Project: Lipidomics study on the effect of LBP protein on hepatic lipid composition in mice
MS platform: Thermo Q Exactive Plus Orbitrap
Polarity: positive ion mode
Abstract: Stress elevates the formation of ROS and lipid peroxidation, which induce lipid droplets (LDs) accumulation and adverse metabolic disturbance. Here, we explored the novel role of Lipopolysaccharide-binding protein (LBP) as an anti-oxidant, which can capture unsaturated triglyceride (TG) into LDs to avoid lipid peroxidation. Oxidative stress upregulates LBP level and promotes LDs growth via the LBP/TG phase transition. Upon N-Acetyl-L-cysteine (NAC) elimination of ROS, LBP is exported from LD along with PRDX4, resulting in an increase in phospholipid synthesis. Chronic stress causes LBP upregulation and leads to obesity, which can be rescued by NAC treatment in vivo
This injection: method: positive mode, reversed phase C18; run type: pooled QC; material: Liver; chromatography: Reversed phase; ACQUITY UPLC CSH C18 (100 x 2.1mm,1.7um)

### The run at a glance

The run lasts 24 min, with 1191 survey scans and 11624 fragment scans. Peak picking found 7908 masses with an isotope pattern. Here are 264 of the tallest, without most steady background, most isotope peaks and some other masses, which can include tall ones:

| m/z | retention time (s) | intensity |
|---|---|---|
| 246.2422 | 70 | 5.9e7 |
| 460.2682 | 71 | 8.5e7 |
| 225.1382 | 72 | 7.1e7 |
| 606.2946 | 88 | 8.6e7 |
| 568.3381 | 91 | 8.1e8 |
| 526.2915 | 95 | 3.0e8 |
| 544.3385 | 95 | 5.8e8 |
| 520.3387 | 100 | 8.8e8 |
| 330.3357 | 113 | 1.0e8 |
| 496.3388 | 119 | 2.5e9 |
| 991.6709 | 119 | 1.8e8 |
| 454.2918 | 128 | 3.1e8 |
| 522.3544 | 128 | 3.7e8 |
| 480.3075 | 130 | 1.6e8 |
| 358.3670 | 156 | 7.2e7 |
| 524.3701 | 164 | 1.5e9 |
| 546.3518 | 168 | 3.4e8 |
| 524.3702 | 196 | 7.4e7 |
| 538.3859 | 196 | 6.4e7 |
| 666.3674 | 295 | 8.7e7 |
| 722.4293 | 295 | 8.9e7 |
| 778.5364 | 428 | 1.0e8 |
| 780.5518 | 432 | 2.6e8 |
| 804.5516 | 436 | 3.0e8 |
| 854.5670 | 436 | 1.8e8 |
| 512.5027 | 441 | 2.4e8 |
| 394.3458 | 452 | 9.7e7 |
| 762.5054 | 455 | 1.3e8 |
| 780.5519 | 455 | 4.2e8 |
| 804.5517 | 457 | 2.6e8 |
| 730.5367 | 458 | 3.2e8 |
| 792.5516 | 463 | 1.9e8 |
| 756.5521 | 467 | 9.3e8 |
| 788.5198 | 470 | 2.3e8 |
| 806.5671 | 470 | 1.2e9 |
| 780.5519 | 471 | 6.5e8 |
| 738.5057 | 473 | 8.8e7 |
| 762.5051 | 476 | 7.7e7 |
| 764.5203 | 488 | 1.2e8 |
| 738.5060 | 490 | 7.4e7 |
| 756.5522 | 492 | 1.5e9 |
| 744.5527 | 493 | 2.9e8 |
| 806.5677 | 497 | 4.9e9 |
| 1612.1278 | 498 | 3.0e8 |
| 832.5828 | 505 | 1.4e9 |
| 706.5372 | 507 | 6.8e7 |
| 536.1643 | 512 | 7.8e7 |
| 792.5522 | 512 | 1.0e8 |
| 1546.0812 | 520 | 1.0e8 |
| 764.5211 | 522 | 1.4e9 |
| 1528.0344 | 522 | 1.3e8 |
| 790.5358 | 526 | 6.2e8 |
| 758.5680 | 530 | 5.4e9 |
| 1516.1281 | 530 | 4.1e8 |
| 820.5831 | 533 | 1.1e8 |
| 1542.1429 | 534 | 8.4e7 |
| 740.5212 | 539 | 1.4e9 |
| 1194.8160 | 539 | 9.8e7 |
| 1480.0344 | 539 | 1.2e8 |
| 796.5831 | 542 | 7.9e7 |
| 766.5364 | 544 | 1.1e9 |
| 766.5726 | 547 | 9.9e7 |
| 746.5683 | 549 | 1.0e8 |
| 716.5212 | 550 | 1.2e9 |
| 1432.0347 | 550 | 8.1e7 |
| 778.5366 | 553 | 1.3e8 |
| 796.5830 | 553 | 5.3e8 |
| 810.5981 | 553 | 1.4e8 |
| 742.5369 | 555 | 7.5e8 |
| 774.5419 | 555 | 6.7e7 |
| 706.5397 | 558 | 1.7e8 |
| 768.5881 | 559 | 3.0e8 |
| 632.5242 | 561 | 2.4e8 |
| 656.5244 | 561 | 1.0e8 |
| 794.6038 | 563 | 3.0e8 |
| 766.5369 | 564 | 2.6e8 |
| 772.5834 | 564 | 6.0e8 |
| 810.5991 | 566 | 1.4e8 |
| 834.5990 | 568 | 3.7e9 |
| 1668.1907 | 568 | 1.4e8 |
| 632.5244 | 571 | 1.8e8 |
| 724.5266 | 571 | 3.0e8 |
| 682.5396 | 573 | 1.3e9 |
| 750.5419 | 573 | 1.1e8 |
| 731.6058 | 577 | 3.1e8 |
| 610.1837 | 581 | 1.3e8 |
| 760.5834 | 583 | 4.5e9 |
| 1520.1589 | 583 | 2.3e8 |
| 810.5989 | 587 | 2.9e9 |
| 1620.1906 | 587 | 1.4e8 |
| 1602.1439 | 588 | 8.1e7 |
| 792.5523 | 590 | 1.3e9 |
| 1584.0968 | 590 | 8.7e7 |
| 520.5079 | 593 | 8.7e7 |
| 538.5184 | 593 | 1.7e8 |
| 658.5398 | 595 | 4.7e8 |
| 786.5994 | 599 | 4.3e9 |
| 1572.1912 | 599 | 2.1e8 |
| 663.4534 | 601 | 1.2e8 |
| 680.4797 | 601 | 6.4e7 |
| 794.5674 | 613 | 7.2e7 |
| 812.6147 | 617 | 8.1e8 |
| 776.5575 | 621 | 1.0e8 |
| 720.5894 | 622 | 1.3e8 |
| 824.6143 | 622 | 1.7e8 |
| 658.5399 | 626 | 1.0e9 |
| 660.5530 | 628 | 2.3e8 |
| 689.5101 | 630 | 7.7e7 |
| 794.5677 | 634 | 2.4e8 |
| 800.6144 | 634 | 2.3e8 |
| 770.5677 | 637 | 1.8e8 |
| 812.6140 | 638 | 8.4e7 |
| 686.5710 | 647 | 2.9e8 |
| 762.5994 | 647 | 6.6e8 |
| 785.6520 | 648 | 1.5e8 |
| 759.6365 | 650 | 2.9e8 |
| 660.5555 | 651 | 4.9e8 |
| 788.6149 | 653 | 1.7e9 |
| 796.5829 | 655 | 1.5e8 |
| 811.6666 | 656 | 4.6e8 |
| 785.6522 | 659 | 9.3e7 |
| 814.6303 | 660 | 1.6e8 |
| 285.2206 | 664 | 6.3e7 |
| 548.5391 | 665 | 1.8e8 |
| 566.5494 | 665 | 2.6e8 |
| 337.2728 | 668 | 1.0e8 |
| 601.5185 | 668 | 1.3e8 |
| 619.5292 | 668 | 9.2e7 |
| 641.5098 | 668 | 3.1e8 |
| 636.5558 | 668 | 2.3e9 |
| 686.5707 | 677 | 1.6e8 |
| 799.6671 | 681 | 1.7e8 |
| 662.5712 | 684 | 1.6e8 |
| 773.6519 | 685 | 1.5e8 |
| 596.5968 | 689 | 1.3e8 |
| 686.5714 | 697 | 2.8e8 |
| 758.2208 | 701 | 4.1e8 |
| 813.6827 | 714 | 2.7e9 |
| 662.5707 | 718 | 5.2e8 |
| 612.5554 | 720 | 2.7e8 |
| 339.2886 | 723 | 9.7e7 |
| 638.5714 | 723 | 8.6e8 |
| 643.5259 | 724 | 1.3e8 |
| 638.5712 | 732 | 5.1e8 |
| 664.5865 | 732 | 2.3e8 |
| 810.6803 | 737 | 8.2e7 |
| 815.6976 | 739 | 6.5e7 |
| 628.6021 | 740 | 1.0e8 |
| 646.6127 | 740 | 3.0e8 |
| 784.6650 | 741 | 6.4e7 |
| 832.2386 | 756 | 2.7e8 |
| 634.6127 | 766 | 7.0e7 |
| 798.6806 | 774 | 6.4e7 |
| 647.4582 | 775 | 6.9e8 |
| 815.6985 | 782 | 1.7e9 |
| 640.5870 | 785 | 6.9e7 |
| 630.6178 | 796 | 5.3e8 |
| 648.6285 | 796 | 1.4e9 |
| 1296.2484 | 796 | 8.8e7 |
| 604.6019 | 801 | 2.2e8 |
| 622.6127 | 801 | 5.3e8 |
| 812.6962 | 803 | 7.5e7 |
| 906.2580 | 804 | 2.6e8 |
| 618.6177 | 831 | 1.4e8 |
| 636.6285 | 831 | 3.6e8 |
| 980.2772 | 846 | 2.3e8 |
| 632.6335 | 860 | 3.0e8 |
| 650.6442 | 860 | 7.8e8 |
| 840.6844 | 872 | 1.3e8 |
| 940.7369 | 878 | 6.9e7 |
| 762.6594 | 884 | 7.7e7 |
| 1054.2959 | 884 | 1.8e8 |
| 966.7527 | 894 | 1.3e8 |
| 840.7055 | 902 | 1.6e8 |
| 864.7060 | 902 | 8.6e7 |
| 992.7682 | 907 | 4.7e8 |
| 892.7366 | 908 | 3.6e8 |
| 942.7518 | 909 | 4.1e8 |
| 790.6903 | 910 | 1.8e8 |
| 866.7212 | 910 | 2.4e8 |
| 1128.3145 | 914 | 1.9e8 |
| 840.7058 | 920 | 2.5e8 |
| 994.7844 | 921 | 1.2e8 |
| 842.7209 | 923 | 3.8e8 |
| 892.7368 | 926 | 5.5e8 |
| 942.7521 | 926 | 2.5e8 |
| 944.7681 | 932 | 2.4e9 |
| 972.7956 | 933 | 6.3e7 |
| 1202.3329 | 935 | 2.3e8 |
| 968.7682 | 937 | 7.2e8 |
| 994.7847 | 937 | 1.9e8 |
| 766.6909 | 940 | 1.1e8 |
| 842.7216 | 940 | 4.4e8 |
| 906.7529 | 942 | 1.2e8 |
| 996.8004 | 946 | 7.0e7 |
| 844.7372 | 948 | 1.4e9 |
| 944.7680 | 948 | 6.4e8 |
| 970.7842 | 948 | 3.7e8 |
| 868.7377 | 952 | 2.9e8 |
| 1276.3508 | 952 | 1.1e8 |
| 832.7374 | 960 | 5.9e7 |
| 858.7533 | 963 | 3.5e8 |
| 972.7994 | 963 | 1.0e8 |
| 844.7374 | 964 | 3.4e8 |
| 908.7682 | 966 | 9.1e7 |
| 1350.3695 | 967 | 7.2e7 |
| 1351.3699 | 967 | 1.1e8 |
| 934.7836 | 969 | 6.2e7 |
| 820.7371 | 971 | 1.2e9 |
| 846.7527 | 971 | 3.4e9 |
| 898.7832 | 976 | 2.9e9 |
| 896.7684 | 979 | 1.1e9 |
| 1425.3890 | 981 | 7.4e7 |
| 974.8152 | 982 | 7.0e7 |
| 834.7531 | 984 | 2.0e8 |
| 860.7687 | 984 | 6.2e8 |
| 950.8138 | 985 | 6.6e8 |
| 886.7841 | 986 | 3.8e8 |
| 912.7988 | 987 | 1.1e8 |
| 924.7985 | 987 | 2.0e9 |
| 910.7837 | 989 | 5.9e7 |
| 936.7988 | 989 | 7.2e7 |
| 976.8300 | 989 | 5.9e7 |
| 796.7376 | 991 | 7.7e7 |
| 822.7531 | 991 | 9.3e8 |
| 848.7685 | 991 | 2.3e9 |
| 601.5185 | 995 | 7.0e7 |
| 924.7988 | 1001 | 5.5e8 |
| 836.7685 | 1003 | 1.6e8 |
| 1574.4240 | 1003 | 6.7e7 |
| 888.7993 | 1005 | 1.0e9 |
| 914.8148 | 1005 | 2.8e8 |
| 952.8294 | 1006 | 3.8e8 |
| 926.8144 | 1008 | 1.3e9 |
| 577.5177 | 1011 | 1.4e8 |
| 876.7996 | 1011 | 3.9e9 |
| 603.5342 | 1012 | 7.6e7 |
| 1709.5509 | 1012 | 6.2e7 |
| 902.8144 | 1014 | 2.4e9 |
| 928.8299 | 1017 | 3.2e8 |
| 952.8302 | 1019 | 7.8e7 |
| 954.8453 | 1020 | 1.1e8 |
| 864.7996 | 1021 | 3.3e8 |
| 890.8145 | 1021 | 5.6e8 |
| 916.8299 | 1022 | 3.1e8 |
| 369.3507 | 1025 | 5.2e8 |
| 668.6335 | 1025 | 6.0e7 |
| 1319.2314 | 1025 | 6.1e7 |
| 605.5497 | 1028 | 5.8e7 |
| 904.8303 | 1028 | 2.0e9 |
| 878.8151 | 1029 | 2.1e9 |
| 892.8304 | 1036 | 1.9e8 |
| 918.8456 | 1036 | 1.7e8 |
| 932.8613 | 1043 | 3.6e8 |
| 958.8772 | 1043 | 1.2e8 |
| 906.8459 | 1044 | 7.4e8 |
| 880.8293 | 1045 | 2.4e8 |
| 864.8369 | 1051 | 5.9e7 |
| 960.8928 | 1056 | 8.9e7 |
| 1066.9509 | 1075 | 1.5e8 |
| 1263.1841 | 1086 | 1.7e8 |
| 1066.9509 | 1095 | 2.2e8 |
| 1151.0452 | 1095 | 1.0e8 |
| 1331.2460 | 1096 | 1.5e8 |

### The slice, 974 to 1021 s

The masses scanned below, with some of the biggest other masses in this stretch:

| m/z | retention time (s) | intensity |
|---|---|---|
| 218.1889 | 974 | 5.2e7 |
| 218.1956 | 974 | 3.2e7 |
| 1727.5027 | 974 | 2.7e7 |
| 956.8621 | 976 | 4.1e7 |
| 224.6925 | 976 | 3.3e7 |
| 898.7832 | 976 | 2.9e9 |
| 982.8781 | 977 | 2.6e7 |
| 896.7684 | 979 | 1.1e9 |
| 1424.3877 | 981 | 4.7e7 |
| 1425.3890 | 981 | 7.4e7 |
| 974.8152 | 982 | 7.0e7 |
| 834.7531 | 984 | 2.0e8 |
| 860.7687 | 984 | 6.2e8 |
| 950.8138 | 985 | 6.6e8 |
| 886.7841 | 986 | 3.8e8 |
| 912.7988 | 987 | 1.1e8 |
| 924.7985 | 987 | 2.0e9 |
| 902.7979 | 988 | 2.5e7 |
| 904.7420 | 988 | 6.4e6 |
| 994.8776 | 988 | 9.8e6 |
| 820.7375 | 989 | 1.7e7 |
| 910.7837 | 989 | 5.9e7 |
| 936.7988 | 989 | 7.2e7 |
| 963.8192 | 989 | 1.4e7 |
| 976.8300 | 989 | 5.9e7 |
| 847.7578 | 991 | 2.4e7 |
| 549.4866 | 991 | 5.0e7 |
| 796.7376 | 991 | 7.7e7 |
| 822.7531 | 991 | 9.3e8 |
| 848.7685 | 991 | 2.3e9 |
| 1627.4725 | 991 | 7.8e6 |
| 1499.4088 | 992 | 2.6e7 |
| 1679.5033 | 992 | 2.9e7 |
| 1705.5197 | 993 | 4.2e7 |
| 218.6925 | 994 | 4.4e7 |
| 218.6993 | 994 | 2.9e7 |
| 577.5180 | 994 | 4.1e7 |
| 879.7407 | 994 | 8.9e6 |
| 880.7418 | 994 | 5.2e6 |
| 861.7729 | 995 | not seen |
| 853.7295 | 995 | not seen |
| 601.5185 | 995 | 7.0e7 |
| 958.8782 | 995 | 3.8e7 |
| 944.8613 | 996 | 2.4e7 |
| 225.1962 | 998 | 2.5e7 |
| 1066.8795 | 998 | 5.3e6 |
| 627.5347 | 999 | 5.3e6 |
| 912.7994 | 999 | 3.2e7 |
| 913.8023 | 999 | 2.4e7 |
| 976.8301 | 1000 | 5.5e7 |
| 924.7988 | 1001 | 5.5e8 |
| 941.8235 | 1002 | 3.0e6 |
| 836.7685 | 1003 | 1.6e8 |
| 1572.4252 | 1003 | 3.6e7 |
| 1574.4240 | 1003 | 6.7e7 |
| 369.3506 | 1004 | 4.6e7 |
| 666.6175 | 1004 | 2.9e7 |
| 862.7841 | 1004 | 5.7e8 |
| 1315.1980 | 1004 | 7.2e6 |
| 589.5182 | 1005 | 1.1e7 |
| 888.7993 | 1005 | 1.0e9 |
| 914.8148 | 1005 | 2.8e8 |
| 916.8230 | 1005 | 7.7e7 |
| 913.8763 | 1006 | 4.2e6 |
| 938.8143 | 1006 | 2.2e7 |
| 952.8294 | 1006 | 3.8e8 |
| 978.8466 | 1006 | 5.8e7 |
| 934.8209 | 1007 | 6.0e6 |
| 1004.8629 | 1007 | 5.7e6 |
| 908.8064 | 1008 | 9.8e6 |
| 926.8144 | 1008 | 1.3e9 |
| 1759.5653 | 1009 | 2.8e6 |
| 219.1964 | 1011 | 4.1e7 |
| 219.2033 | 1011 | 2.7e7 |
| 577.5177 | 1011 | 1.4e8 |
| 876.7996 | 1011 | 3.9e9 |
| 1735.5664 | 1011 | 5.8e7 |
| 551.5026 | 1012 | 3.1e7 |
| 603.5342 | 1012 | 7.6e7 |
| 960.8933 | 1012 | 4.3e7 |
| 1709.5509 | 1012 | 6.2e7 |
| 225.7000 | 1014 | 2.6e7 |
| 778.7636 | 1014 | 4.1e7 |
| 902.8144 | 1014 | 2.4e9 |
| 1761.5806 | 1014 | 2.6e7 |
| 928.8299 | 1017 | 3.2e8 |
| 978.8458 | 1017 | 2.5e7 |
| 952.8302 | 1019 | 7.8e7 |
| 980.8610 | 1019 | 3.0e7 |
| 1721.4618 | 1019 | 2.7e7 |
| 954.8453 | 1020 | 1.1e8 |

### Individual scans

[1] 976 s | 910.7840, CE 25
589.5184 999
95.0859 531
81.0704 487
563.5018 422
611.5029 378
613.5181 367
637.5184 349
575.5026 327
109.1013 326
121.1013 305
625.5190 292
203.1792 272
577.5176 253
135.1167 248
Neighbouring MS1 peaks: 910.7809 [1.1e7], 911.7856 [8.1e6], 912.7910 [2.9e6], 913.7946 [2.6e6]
[M+NH4]+ of TG 55:6, C58H100O6 (rule-based lipid annotation).

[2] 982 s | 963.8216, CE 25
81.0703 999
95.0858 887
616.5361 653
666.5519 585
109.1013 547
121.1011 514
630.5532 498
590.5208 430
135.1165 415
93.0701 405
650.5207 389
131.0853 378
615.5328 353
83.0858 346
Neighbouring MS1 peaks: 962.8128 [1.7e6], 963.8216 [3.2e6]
Tentative composition C62H108NO6+.

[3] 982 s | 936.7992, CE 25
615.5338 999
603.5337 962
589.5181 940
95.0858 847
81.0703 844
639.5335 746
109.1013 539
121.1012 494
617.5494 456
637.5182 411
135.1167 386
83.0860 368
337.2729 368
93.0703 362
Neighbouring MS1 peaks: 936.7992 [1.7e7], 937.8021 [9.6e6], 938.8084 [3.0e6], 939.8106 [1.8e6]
Lipid: TG 57:7 (C60H102O6, [M+NH4]+).

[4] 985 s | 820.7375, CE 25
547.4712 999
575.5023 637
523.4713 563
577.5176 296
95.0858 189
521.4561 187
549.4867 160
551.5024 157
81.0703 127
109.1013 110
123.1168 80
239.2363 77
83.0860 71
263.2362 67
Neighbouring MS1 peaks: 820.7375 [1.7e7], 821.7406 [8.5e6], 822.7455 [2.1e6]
Assigned ions: 575.5023 C37H67O4+, 549.4867 C35H65O4+, 547.4712 C35H63O4+, 523.4713 C33H63O4+, 521.4561 C33H61O4+, 95.0858 C7H11+. Level 3: TG 48:2 | C51H94O6 | [M+NH4]+.

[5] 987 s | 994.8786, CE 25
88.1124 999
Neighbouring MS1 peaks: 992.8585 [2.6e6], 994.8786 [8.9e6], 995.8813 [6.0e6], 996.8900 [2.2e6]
Tentative composition C64H116NO6+. This scan alone may not settle the call. Estimated probability 0.71.

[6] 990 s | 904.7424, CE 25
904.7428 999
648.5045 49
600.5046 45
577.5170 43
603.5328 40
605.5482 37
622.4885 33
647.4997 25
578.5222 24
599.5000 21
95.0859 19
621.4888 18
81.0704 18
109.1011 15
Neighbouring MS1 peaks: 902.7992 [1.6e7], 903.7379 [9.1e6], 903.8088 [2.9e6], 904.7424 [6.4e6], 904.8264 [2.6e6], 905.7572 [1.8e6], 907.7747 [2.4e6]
Tentative composition C57H100NaO6+. Estimated probability 0.90. Likely class: Glycerolipids. The selected precursor is its M+1 isotope peak.

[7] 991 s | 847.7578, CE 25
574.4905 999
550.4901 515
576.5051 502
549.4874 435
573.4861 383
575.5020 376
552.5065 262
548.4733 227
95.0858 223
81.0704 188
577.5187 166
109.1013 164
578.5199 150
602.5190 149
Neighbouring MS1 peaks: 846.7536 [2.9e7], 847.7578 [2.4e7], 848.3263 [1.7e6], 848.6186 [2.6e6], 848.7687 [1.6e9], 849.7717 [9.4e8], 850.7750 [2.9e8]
The ion is C53H100NO6+. The selected precursor is its M+1 isotope peak.

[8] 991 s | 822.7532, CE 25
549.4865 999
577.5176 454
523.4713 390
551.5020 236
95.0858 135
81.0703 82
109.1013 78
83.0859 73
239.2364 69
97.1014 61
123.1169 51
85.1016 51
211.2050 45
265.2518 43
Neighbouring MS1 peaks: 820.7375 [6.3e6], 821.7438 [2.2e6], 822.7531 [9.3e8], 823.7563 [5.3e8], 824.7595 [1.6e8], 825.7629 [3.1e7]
Lipid: TG 48:1 (C51H96O6, [M+NH4]+).

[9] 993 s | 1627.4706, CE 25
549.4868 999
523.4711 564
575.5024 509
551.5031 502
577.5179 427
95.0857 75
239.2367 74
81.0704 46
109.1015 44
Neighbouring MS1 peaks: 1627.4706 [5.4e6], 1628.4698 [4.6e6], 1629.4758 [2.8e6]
Comes out with scan 8, and together they fit one molecule, C51H96O6, as [M+NH4]+ there and [2M+NH4]+ here. That would make the ion C102H196NO12+.

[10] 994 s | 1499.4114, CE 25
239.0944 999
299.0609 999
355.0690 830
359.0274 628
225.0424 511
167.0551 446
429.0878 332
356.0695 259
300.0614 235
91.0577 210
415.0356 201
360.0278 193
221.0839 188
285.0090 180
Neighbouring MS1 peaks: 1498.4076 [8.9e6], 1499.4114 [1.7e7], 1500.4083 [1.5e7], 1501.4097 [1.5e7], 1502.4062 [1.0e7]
Likely siloxane background ion. Estimated probability 0.95.

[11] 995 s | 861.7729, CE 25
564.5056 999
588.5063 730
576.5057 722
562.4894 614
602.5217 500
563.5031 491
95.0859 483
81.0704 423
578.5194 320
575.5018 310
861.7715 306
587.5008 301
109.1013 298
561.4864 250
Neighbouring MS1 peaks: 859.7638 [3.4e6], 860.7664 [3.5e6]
Tentative composition C54H102NO6+. The selected precursor is its M+1 isotope peak.

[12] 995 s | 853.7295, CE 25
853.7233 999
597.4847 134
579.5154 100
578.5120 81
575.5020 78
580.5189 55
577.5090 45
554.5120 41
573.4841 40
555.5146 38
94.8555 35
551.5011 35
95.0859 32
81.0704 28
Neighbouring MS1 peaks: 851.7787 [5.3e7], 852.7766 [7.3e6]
Tentative composition C53H98NaO6+.

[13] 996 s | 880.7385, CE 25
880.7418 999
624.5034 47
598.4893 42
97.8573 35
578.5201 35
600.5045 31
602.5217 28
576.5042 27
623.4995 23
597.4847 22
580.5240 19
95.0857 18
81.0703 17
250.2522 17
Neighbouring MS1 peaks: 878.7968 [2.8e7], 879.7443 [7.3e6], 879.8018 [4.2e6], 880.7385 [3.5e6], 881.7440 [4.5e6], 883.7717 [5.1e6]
Tentative composition C55H100NaO6+. The selected precursor is its M+1 isotope peak.

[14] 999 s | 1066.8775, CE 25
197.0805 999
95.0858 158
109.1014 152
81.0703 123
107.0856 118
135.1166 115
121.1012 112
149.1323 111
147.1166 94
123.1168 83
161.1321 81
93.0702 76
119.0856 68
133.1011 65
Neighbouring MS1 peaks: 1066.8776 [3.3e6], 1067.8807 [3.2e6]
Fragments with one fitting formula: 135.1166 C10H15+, 109.1014 C8H13+, 107.0856 C8H11+, 95.0858 C7H11+, 81.0703 C6H9+. No confident formula. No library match.

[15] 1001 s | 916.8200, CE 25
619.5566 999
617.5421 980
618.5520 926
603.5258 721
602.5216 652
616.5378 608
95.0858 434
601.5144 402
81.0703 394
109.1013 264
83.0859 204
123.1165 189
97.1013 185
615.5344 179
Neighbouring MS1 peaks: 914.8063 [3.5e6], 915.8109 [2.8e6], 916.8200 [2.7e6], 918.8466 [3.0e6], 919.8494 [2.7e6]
The ion is C58H108NO6+. The selected precursor is its M+2 isotope peak. Estimated probability 0.96.

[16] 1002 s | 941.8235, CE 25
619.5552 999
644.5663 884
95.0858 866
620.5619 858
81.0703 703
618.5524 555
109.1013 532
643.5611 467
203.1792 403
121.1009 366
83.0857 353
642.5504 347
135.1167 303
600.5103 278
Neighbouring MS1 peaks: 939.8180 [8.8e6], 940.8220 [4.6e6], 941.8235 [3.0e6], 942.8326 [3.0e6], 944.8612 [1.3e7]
Tentative composition C59H109N2O6+. Another ion of the same compound would help confirm this. Estimated probability 0.90.

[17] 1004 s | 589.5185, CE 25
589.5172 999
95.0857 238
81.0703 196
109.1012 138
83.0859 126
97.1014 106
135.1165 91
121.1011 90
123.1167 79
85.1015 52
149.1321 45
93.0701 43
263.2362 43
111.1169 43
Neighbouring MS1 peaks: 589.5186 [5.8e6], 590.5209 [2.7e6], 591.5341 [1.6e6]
Ion C38H69O4+, likely [M+H-H2O]+ of C38H70O5; structure open. Estimated probability 0.85.

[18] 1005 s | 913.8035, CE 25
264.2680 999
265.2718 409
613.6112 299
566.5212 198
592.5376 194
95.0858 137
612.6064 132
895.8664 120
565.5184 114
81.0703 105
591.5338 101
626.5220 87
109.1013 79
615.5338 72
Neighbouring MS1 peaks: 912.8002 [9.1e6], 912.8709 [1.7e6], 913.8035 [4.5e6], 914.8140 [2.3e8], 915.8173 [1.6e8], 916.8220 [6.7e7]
The ion is C58H106NO6+. The selected precursor is its M+1 isotope peak. Estimated probability 0.97.

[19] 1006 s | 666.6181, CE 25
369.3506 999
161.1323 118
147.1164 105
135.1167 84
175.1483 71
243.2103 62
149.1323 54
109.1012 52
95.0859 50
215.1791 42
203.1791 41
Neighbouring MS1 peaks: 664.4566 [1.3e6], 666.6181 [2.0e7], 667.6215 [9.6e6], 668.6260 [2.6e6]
Lipid: CE 18:2 (C45H76O2, [M+NH4]+). The chain is known only by its carbons and double bonds.

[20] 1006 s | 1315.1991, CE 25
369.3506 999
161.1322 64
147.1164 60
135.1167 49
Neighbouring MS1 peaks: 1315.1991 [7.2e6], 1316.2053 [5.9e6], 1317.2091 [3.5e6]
Appears at about the same time as scan 19, and the two masses fit one molecule, C45H76O2, as [M+NH4]+ there and [2M+NH4]+ here. The ion is then C90H156NO4+.

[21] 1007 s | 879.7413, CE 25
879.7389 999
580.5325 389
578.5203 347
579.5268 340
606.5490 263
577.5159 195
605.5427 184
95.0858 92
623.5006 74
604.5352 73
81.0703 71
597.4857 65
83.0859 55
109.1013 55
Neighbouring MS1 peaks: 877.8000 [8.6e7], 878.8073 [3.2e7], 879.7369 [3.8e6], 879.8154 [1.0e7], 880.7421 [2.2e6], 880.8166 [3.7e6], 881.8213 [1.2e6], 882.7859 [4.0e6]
The ion is C55H100NaO6+. This scan alone may not settle the call. The spectrum may be mixed.

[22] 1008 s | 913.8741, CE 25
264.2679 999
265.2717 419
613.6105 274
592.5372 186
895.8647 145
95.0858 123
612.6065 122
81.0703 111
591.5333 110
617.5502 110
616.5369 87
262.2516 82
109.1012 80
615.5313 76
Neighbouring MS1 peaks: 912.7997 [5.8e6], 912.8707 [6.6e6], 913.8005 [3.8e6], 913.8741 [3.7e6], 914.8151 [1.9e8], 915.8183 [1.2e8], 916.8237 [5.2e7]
Fragments with one fitting formula: 109.1012 C8H13+, 95.0858 C7H11+, 81.0703 C6H9+. No confident formula. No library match. The spectrum may be mixed.

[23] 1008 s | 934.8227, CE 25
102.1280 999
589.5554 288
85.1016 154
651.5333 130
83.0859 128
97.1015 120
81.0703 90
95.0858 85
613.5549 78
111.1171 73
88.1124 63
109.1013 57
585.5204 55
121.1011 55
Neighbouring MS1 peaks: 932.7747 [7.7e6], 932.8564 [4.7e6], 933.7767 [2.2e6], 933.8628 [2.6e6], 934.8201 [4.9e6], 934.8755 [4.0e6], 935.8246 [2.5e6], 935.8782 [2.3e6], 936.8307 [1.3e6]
Tentative composition C61H108NO5+. Estimated probability 0.59.

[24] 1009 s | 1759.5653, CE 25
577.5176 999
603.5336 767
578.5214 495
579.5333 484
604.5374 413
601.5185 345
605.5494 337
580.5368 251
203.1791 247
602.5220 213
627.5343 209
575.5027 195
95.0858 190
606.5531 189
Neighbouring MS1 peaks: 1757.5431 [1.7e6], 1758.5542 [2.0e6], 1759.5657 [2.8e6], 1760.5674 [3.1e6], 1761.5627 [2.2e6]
The ion is C112H208NO12+. Another ion of the same compound would help confirm this. Some main peaks are unassigned, so the spectrum may be mixed.

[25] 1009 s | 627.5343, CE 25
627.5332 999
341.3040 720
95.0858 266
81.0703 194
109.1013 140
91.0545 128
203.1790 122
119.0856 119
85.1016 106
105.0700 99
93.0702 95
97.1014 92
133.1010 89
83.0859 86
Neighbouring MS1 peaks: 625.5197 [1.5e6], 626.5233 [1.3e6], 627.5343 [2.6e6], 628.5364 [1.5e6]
The ion is C41H71O4+. Estimated probability 0.96.

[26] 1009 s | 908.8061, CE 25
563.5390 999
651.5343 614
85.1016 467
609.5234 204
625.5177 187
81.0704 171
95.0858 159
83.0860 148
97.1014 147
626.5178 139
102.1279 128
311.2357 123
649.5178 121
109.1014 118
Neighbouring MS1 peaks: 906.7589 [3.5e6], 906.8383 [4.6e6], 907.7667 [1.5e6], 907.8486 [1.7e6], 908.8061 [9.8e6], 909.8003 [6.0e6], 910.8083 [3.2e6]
Ion C59H106NO5+, likely [M+NH4]+ of C59H102O5; structure open. This scan alone may not settle the call. Estimated probability 0.87.

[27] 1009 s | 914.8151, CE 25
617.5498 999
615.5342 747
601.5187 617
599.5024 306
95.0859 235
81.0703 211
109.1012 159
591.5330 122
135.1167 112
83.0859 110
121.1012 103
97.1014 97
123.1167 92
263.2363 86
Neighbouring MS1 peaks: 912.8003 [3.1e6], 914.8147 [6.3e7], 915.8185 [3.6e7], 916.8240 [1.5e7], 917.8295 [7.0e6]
Assigned product ions: 617.5498 C40H73O4+, 615.5342 C40H71O4+, 601.5187 C39H69O4+. triacylglycerol; TG 55:4; C58H104O6; [M+NH4]+.

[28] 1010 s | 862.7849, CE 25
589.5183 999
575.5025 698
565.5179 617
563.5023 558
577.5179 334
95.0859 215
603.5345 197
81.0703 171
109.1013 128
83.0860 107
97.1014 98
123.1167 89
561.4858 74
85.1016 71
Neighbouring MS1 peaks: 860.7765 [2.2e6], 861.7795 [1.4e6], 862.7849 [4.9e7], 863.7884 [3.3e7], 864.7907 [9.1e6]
Level 3: TG 51:2 | C54H100O6 | [M+NH4]+.

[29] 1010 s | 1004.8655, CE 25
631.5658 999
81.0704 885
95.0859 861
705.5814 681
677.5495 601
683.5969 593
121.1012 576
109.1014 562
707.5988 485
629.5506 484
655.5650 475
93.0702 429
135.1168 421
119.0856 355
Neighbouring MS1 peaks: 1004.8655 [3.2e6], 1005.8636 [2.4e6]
The ion is C65H114NO6+. Estimated probability 0.98. Likely class: Glycerolipids.

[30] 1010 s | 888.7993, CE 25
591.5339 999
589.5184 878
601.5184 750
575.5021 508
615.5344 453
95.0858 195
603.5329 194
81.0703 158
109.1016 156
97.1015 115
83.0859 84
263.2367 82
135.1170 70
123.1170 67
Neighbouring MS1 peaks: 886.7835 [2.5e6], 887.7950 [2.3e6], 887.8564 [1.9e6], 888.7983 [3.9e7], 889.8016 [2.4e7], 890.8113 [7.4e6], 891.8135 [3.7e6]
Level 3: TG 53:3 | C56H102O6 | [M+NH4]+.

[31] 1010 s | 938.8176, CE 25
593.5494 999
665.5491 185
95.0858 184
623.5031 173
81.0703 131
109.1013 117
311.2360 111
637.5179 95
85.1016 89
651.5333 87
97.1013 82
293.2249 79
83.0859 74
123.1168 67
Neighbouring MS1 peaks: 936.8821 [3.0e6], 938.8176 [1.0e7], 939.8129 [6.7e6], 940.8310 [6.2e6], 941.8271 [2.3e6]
Lipid: TG 57:6 (C60H104O6, [M+NH4]+). Sum composition; the individual chains are not resolved.

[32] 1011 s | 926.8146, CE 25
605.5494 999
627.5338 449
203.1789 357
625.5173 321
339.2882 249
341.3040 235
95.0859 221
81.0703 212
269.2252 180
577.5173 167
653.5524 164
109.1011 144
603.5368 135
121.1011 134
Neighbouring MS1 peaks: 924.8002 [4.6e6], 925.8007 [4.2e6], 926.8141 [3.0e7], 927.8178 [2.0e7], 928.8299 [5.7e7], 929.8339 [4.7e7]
Lipid: TG 56:5 (C59H104O6, [M+NH4]+).

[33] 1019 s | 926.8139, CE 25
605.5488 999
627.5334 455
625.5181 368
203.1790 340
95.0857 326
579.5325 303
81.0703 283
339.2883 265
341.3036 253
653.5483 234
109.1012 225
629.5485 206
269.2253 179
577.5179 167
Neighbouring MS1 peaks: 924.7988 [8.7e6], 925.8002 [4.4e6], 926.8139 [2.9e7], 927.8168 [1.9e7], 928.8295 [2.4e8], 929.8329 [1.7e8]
Level 3: TG 56:5 | C59H104O6 | [M+NH4]+.

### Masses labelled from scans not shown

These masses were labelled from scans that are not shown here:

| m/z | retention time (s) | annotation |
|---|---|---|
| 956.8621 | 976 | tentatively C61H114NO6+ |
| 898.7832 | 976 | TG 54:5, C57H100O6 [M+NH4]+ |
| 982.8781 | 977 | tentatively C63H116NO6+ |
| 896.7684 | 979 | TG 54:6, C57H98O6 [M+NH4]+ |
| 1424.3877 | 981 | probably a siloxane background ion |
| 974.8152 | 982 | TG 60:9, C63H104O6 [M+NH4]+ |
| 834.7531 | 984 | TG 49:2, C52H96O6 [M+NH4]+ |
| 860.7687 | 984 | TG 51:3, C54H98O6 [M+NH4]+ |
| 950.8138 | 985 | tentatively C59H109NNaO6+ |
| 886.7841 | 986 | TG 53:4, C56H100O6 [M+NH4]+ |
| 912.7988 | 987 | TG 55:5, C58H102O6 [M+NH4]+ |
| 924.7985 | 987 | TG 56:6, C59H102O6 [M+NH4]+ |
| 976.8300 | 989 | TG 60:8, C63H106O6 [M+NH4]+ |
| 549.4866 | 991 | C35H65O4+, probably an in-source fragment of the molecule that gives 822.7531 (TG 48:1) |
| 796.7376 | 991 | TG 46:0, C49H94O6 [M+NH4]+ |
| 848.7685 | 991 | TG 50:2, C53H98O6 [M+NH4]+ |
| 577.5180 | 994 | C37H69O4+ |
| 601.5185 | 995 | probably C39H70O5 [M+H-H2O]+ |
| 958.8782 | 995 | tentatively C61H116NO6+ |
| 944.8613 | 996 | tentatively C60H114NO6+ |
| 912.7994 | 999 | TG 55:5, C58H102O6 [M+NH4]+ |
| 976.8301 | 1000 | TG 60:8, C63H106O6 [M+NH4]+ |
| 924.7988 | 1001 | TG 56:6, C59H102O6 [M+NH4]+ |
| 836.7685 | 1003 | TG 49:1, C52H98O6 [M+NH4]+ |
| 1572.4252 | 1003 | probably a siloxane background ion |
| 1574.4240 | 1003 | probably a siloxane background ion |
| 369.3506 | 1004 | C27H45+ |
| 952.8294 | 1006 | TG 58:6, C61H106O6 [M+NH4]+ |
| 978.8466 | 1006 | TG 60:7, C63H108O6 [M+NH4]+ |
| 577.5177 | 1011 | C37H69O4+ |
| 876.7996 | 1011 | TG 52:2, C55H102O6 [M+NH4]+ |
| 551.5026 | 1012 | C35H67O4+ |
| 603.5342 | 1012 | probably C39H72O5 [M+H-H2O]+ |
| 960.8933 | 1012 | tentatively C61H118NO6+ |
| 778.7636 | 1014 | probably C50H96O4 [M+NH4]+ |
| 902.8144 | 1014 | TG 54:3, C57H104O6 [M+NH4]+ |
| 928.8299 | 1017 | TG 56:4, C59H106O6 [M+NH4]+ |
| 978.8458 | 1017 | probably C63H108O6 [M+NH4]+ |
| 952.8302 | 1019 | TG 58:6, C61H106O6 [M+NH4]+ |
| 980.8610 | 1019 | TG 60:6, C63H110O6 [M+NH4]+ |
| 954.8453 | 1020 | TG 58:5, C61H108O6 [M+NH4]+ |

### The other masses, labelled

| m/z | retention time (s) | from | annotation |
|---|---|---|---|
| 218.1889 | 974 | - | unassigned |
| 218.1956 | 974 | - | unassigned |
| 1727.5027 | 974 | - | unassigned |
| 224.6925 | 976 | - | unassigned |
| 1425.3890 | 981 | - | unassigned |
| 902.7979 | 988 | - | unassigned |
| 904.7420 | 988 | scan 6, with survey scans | probably an isotope peak of 903.7385 |
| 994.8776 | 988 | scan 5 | tentatively C64H116NO6+ |
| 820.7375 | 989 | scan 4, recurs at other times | TG 48:2, C51H94O6 [M+NH4]+ (perhaps background, or a peak's tail) |
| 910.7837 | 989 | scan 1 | TG 55:6, C58H100O6 [M+NH4]+ |
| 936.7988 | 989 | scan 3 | TG 57:7, C60H102O6 [M+NH4]+ |
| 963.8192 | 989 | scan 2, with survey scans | probably an isotope peak of 962.8149 |
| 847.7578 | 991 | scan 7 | perhaps an isotope peak of C53H100NO6+ |
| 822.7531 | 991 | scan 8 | TG 48:1, C51H96O6 [M+NH4]+ |
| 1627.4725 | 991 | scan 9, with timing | probably [2M+NH4]+ of the molecule that gives 822.7531 (TG 48:1) |
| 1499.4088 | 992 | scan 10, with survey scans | probably an isotope peak of 1498.4071 |
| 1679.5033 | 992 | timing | probably [2M+NH4]+ of the molecule that gives 848.7685 (TG 50:2) |
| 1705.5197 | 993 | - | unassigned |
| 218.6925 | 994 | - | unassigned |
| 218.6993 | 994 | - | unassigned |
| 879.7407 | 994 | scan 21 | probably C55H100NaO6+ (the spectrum may be mixed) |
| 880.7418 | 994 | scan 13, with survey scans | probably an isotope peak of 879.7407 |
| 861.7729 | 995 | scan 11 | perhaps an isotope peak of C54H102NO6+ (not in the survey scan, so doubtful) |
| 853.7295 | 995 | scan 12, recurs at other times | tentatively C53H98NaO6+ (not in the survey scan, so doubtful) (perhaps background, or a peak's tail) |
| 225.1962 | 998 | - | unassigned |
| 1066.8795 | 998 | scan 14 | unassigned |
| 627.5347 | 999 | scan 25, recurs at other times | C41H71O4+ (perhaps background, or a peak's tail) |
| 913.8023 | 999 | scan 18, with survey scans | probably an isotope peak of 912.7994 |
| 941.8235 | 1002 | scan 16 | tentatively C59H109N2O6+ |
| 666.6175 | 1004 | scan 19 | CE 18:2, C45H76O2 [M+NH4]+ |
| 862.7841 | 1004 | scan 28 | TG 51:2, C54H100O6 [M+NH4]+ |
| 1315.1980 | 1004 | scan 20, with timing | probably [2M+NH4]+ of the molecule that gives 666.6175 (CE 18:2) |
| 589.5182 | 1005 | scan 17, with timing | C38H69O4+, probably an in-source fragment of the molecule that gives 888.7993 (TG 53:3) |
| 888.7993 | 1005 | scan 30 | TG 53:3, C56H102O6 [M+NH4]+ |
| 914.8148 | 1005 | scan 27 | TG 55:4, C58H104O6 [M+NH4]+ |
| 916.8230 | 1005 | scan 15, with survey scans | probably an isotope peak of 914.8148 |
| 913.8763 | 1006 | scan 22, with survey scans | probably an isotope peak of 912.8704 |
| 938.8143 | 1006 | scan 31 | TG 57:6, C60H104O6 [M+NH4]+ |
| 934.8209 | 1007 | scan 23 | tentatively C61H108NO5+ |
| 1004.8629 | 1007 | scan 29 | C65H114NO6+ |
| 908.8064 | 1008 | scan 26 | probably C59H102O5 [M+NH4]+ |
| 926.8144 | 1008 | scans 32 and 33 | TG 56:5, C59H104O6 [M+NH4]+ |
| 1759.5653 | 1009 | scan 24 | probably C112H208NO12+ (the spectrum may be mixed) |
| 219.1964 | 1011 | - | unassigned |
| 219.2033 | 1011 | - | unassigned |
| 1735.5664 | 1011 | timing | probably [2M+NH4]+ of the molecule that gives 876.7996 (TG 52:2) |
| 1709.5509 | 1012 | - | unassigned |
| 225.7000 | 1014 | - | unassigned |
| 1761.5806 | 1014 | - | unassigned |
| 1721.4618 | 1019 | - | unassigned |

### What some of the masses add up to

- At 991 s, 3 masses probably come from one molecule, TG 48:1 (C51H96O6): 822.7531 [M+NH4]+, 1627.4725 [2M+NH4]+ and 549.4866 fragment.
- At 991 s, 2 masses probably come from one molecule, TG 50:2 (C53H98O6): 848.7685 [M+NH4]+ and 1679.5033 [2M+NH4]+.
- At 1004 s, 2 masses probably come from one molecule, CE 18:2 (C45H76O2): 666.6175 [M+NH4]+ and 1315.1980 [2M+NH4]+.
- At 1005 s, 2 masses probably come from one molecule, TG 53:3 (C56H102O6): 888.7993 [M+NH4]+ and 589.5182 fragment.
- At 1011 s, 2 masses probably come from one molecule, TG 52:2 (C55H102O6): 876.7996 [M+NH4]+ and 1735.5664 [2M+NH4]+.